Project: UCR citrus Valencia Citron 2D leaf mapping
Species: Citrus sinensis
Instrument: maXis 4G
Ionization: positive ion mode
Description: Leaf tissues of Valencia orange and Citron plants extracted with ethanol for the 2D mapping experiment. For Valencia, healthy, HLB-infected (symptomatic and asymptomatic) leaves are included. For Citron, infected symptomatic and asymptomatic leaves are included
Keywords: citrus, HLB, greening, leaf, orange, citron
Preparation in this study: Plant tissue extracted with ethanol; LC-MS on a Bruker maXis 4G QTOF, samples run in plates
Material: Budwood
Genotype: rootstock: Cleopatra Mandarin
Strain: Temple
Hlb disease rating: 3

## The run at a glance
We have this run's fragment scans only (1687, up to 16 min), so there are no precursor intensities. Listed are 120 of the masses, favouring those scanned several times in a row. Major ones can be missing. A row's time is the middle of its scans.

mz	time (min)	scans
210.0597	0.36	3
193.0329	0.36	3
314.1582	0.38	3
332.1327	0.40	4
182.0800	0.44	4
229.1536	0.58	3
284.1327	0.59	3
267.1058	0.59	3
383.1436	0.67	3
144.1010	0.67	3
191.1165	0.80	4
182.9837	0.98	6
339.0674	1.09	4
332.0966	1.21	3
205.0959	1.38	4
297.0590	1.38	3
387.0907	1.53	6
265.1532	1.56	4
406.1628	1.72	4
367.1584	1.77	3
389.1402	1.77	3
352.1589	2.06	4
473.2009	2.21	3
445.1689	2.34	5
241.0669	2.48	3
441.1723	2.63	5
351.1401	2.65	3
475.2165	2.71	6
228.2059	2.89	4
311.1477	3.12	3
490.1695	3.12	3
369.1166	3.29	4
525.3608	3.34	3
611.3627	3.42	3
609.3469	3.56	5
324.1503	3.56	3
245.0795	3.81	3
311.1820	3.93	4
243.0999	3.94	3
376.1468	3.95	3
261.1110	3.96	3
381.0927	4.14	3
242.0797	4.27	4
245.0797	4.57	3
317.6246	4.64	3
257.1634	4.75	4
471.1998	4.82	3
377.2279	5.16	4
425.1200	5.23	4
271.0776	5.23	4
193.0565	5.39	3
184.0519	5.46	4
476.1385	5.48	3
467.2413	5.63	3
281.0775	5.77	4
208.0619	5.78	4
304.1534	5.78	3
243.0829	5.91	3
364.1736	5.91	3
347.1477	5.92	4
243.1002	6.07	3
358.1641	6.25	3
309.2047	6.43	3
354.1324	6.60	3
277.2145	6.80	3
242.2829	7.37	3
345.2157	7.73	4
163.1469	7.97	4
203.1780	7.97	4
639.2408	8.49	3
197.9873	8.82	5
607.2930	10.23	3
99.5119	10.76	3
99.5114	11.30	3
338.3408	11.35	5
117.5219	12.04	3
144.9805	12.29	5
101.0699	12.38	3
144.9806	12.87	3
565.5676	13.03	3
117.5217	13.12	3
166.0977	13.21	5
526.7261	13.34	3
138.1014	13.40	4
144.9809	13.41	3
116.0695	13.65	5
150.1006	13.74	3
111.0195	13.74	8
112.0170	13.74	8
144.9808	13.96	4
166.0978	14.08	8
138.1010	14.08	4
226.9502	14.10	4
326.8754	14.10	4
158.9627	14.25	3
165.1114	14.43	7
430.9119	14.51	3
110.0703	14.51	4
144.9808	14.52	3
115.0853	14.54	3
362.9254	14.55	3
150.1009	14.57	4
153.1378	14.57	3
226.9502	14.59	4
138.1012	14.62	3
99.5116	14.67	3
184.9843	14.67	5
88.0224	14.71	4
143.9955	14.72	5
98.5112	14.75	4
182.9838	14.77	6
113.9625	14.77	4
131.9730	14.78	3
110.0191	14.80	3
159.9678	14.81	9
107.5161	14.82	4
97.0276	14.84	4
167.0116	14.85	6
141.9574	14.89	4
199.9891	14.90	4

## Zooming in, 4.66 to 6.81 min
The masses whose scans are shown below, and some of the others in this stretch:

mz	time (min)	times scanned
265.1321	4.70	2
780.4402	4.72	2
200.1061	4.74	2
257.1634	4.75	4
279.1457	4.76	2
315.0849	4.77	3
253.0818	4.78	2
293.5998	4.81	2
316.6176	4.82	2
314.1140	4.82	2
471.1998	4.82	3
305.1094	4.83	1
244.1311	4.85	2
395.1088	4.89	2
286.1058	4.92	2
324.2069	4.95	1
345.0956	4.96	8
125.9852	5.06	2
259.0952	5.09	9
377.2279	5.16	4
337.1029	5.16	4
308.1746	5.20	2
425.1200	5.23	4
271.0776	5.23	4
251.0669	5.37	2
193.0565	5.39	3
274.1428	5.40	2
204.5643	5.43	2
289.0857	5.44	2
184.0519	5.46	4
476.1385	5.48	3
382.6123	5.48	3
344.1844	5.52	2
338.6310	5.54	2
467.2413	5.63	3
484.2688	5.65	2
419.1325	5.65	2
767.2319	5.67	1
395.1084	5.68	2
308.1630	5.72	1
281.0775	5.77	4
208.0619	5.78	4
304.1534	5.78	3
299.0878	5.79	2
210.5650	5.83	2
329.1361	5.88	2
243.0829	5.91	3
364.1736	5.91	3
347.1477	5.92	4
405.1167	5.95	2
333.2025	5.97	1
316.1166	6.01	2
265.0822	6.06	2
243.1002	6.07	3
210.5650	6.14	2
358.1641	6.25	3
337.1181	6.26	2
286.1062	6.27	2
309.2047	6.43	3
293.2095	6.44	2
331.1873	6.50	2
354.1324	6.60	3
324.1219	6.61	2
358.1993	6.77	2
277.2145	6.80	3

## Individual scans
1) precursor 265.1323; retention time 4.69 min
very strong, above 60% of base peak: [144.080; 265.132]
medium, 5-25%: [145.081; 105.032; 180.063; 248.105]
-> Tentatively N-[2-(1H-indol-3-yl)ethyl]benzamide, O=C(NCCc1c[nH]c2ccccc12)c1ccccc1 (C17H16N2O, [M+H]+). Likely class: Indoles and derivatives. A better scan would help confirm this.
Assigned peaks: 265.132 precursor; 248.105 C17H14NO+; 144.080 C10H10N+; 105.032 C7H5O+
Ranked candidates for C17H16N2O [M+H]+: N-[2-(1H-indol-3-yl)ethyl]benzamide, O=C(NCCc1c[nH]c2ccccc12)c1ccccc1 61%; 2-[2-(1H-indol-3-yl)ethyliminomethyl]phenol, Oc1ccccc1C=NCCc1c[nH]c2ccccc12 4%; not listed 35%

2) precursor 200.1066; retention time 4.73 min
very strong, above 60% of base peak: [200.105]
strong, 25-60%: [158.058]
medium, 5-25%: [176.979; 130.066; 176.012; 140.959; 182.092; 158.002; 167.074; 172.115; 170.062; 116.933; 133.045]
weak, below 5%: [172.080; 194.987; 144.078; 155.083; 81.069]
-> Ion formula probably C13H14NO+.

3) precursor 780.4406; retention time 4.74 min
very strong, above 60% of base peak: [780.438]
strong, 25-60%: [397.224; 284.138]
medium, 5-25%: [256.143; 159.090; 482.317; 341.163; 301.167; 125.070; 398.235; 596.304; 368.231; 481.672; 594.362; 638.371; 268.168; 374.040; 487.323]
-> C39H58N9O8+; most likely C39H57N9O8 as [M+H]+. No structure assigned. Likely class: Carboxylic acids and derivatives. A better scan would help confirm this.
Assigned peaks: 780.438 precursor; 256.143 C15H18N3O+; 125.070 C6H9N2O+

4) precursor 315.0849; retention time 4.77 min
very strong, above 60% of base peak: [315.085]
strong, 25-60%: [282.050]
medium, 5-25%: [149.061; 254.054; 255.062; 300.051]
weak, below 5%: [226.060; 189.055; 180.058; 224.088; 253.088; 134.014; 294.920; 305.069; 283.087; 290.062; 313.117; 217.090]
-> C17H15O6+; most likely C17H14O6 as [M+H]+. No structure assigned. A better scan would help confirm this.
Assigned peaks: 315.085 precursor; 189.055 C11H9O3+; 149.061 C9H9O2+

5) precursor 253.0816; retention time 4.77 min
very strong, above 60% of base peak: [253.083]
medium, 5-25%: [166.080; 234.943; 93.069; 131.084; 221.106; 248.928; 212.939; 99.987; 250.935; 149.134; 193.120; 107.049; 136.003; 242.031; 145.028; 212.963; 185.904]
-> Ion formula probably C14H14NaO3+. This ion alone may not settle the call.

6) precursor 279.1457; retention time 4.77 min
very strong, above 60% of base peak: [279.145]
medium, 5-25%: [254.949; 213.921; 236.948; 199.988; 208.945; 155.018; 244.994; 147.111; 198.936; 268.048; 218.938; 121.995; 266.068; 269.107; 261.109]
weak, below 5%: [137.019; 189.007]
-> The ion is C16H20N2NaO+. This ion alone may not settle the call.

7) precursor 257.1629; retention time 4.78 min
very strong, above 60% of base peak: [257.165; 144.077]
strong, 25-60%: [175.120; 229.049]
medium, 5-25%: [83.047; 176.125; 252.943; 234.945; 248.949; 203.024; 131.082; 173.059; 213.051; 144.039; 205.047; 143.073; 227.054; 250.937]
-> The ion is C16H21N2O+. A better scan would help confirm this. Some main peaks are unassigned, so the spectrum may be mixed.

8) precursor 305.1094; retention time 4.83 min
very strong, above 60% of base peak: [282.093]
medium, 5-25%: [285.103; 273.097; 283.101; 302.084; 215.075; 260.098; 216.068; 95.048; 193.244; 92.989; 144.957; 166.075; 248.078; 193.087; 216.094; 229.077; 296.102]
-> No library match. No formula scored well. Precursor loses HF to 285.103.

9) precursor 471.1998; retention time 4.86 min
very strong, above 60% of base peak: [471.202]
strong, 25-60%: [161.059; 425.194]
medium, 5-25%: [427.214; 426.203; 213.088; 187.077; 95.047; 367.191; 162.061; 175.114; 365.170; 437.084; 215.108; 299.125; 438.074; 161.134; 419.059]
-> Likely Limonin, CC1(C)OC2CC(=O)OCC23C1CC(=O)C1(C)C3CCC2(C)C(c3ccoc3)OC(=O)C3OC321 or a close isomer (C26H30O8, [M+H]+).
Assigned peaks: 471.202 precursor; 427.214 C25H31O6+; 425.194 C25H29O6+; 367.191 C23H27O4+; 299.125 C18H19O4+; 215.108 C14H15O2+; 161.059 C10H9O2+
Ranked candidates for C26H30O8 [M+H]+: Limonin, CC1(C)OC2CC(=O)OCC23C1CC(=O)C1(C)C3CCC2(C)C(c3ccoc3)OC(=O)C3OC321 35%; CC12COC3C1C(C)(C=CC(=O)O2)C1CCC2(C)C(c4ccoc4)OC(=O)C4OC42C1(C)C3O 10%; CC1(O)CC2CC(=O)OCC23C1CC(=O)C1(C)C3CCC2(C)C(c3ccoc3)OC(=O)C3OC321 10%; CC1(C)OC2CC(=O)OCC23C1CC(=O)C1(C)C3CCC2(C)C(c3ccco3)OC(=O)C3OC321 5%; CC1(C)OC2CCC(=O)OC23C1CC(=O)C1(C)C3CCC2(C)C(c3ccoc3)OC(=O)C3OC321 5%; not listed 35%

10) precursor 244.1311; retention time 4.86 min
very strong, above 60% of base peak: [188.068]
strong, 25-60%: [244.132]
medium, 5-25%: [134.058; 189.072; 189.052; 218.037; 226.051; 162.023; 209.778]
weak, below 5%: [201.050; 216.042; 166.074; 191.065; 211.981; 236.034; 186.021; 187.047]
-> The ion is C15H18NO2+. A better scan would help confirm this. Some main peaks are unassigned, so the spectrum may be mixed.

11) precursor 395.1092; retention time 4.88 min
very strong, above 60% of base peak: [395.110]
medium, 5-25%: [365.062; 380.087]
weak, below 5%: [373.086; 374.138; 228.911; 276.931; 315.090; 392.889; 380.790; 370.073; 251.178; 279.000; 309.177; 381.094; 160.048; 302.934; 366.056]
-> Ion formula probably C20H20NaO7+.

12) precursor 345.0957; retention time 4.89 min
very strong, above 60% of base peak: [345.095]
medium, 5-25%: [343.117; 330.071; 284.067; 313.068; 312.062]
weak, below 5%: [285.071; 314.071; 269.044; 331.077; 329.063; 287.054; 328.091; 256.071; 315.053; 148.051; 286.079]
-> The ion is C18H17O7+. Likely class: Flavonoids.
Assigned peaks: 345.095 precursor; 329.063 C17H13O7+; 315.053 C16H11O7+; 313.068 C17H13O6+; 287.054 C15H11O6+; 269.044 C15H9O5+

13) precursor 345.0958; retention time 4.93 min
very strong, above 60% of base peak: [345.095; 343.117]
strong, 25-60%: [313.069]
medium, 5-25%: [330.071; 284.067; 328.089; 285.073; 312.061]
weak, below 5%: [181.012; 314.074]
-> The ion is C18H17O7+. Likely class: Flavonoids.
Assigned peaks: 345.095 precursor; 313.069 C17H13O6+; 285.073 C16H13O5+; 181.012 C8H5O5+

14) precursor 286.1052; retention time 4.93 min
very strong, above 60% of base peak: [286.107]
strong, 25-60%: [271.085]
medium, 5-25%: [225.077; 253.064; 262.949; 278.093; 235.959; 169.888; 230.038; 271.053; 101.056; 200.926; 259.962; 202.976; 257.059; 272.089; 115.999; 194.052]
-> The ion is C16H16NO4+. A better scan would help confirm this.

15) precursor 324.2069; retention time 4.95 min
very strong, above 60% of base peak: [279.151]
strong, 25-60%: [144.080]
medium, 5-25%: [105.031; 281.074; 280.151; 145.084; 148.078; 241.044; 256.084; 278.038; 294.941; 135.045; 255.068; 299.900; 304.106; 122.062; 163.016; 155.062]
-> Ion formula probably C20H26N3O+.
Assigned peaks: 279.151 C18H19N2O+; 144.080 C10H10N+

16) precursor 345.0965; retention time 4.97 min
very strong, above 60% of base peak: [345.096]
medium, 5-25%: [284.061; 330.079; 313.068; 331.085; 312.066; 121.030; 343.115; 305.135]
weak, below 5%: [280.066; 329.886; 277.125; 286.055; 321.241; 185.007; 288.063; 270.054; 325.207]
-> Ion formula probably C18H17O7+.

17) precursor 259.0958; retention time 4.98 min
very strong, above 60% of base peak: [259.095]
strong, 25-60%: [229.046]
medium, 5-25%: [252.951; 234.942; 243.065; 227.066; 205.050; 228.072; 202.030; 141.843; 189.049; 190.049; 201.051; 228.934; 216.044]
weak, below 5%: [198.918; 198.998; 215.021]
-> The ion is C15H15O4+.

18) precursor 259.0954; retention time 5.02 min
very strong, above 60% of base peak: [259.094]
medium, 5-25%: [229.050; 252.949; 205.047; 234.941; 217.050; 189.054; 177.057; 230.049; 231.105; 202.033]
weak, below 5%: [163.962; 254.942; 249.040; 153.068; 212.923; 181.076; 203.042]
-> The ion is C15H15O4+. A better scan would help confirm this.

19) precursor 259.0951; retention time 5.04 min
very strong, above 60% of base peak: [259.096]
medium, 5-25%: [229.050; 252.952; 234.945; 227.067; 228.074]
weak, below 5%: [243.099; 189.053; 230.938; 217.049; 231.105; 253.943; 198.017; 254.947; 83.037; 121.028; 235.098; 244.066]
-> The ion is C15H15O4+. A better scan would help confirm this.

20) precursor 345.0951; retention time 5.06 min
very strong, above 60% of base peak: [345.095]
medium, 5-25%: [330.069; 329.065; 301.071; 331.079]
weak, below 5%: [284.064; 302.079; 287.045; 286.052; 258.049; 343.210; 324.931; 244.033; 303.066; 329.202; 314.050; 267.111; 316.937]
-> The ion is C18H17O7+. A better scan would help confirm this.

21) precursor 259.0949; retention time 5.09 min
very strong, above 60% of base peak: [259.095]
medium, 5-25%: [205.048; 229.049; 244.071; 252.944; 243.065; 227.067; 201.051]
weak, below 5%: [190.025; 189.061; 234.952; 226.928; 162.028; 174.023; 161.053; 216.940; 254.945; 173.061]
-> Ion formula probably C15H15O4+.

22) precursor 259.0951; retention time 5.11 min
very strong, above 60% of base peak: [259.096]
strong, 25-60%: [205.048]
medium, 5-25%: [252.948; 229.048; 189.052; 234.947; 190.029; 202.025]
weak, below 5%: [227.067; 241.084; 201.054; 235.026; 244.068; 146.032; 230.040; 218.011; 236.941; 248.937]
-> Ion formula probably C15H15O4+. A better scan would help confirm this.
Assigned peaks: 259.096 precursor; 241.084 C15H13O3+; 229.048 C13H9O4+; 205.048 C11H9O4+; 201.054 C12H9O3+
Ranked candidates for C15H14O4 [M+H]+: Xanthoxyletin, COc1c2c(cc3oc(=O)ccc13)OC(C)(C)C=C2 13%; 4-methoxy-8,8-dimethylpyrano[2,3-f]chromen-2-one, COc1cc(=O)oc2c3c(ccc12)OC(C)(C)C=C3 5%; 5-Methoxyseselin, COc1cc2c(c3oc(=O)ccc13)C=CC(C)(C)O2 4%; not listed 78%

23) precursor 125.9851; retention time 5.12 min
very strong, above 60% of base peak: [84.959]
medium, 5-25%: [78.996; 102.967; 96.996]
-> Reads as calcium adduct ion (CaC3H4NO2+).

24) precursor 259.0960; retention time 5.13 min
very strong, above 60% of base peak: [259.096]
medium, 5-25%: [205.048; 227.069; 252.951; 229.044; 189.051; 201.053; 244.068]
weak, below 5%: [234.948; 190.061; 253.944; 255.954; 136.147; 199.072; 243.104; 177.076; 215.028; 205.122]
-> Ion formula probably C15H15O4+.

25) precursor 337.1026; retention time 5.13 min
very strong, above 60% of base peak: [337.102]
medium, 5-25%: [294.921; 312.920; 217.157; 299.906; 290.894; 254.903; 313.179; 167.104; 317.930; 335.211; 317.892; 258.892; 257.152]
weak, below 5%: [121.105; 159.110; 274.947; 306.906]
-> Ion formula probably C18H18NaO5+. This ion alone may not settle the call.

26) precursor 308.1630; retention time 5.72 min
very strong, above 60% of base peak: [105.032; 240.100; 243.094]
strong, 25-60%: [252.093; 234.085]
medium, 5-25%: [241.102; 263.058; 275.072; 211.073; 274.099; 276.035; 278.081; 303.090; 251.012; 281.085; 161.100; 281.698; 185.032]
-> Ion formula probably C20H22NO2+. A better scan would help confirm this. Some main peaks are unassigned, so the spectrum may be mixed.

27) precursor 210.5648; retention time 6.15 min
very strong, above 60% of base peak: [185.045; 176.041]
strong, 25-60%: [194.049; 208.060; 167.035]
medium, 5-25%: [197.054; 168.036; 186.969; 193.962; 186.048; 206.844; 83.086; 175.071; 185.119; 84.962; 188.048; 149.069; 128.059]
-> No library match. No formula scored well.

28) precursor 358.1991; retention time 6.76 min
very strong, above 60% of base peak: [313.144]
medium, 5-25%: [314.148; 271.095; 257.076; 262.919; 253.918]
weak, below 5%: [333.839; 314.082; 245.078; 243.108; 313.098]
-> Ion formula probably C21H28NO4+. A better scan would help confirm this.
Assigned peaks: 313.144 C19H21O4+; 271.095 C16H15O4+

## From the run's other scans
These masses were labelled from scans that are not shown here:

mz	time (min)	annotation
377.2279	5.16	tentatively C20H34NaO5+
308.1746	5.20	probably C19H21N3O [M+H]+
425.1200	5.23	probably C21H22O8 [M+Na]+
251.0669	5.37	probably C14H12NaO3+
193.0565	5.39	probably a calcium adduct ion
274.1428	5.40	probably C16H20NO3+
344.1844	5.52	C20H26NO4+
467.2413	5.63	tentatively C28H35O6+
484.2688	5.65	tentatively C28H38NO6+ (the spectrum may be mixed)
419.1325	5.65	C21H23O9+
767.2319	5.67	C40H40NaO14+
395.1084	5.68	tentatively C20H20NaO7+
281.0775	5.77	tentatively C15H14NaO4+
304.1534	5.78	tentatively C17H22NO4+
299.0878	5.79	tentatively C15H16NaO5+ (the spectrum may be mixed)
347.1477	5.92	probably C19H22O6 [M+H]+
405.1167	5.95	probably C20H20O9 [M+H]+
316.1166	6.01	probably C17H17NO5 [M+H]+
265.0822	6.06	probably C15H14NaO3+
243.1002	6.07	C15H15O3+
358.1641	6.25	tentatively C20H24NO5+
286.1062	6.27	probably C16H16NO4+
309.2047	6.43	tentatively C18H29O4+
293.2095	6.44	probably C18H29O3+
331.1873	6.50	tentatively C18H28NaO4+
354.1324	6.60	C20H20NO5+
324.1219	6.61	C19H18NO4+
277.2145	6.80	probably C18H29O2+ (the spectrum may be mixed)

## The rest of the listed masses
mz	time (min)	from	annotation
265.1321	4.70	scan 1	tentatively N-[2-(1H-indol-3-yl)ethyl]benzamide, C17H16N2O [M+H]+
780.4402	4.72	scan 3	probably C39H57N9O8 [M+H]+
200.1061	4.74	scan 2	tentatively C13H14NO+
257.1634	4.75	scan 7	probably C16H21N2O+ (the spectrum may be mixed)
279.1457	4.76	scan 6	probably C16H20N2NaO+
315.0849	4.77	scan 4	probably C17H14O6 [M+H]+
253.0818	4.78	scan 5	tentatively C14H14NaO3+
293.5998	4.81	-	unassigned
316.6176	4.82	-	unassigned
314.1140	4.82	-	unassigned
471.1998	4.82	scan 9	likely Limonin or an isomer, C26H30O8 [M+H]+
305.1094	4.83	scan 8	unassigned
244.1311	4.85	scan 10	probably C15H18NO2+ (the spectrum may be mixed)
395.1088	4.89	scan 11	tentatively C20H20NaO7+
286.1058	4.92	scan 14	probably C16H16NO4+
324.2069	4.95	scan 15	tentatively C20H26N3O+
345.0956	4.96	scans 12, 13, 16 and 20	C18H17O7+
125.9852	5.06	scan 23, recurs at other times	probably a calcium adduct ion (perhaps background, or a peak's tail)
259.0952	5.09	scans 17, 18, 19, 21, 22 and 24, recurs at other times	probably C15H15O4+ (perhaps background, or a peak's tail)
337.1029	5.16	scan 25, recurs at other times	tentatively C18H18NaO5+ (perhaps background, or a peak's tail)
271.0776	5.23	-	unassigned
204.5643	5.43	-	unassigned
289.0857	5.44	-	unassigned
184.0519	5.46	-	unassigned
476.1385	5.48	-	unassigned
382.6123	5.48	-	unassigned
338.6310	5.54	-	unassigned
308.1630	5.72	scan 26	tentatively C20H22NO2+ (the spectrum may be mixed)
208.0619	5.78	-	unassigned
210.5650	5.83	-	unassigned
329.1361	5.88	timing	probably [M+H-H2O]+ of the molecule that gives 347.1477 (C19H22O6)
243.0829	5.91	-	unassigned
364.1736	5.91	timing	probably [M+NH4]+ of the molecule that gives 347.1477 (C19H22O6)
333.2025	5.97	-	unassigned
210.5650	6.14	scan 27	unassigned
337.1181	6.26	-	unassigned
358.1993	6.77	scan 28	tentatively C21H28NO4+

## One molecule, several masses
- At 5.92 min, 3 masses probably come from one molecule, C19H22O6: 347.1477 [M+H]+, 364.1736 [M+NH4]+ and 329.1361 [M+H-H2O]+.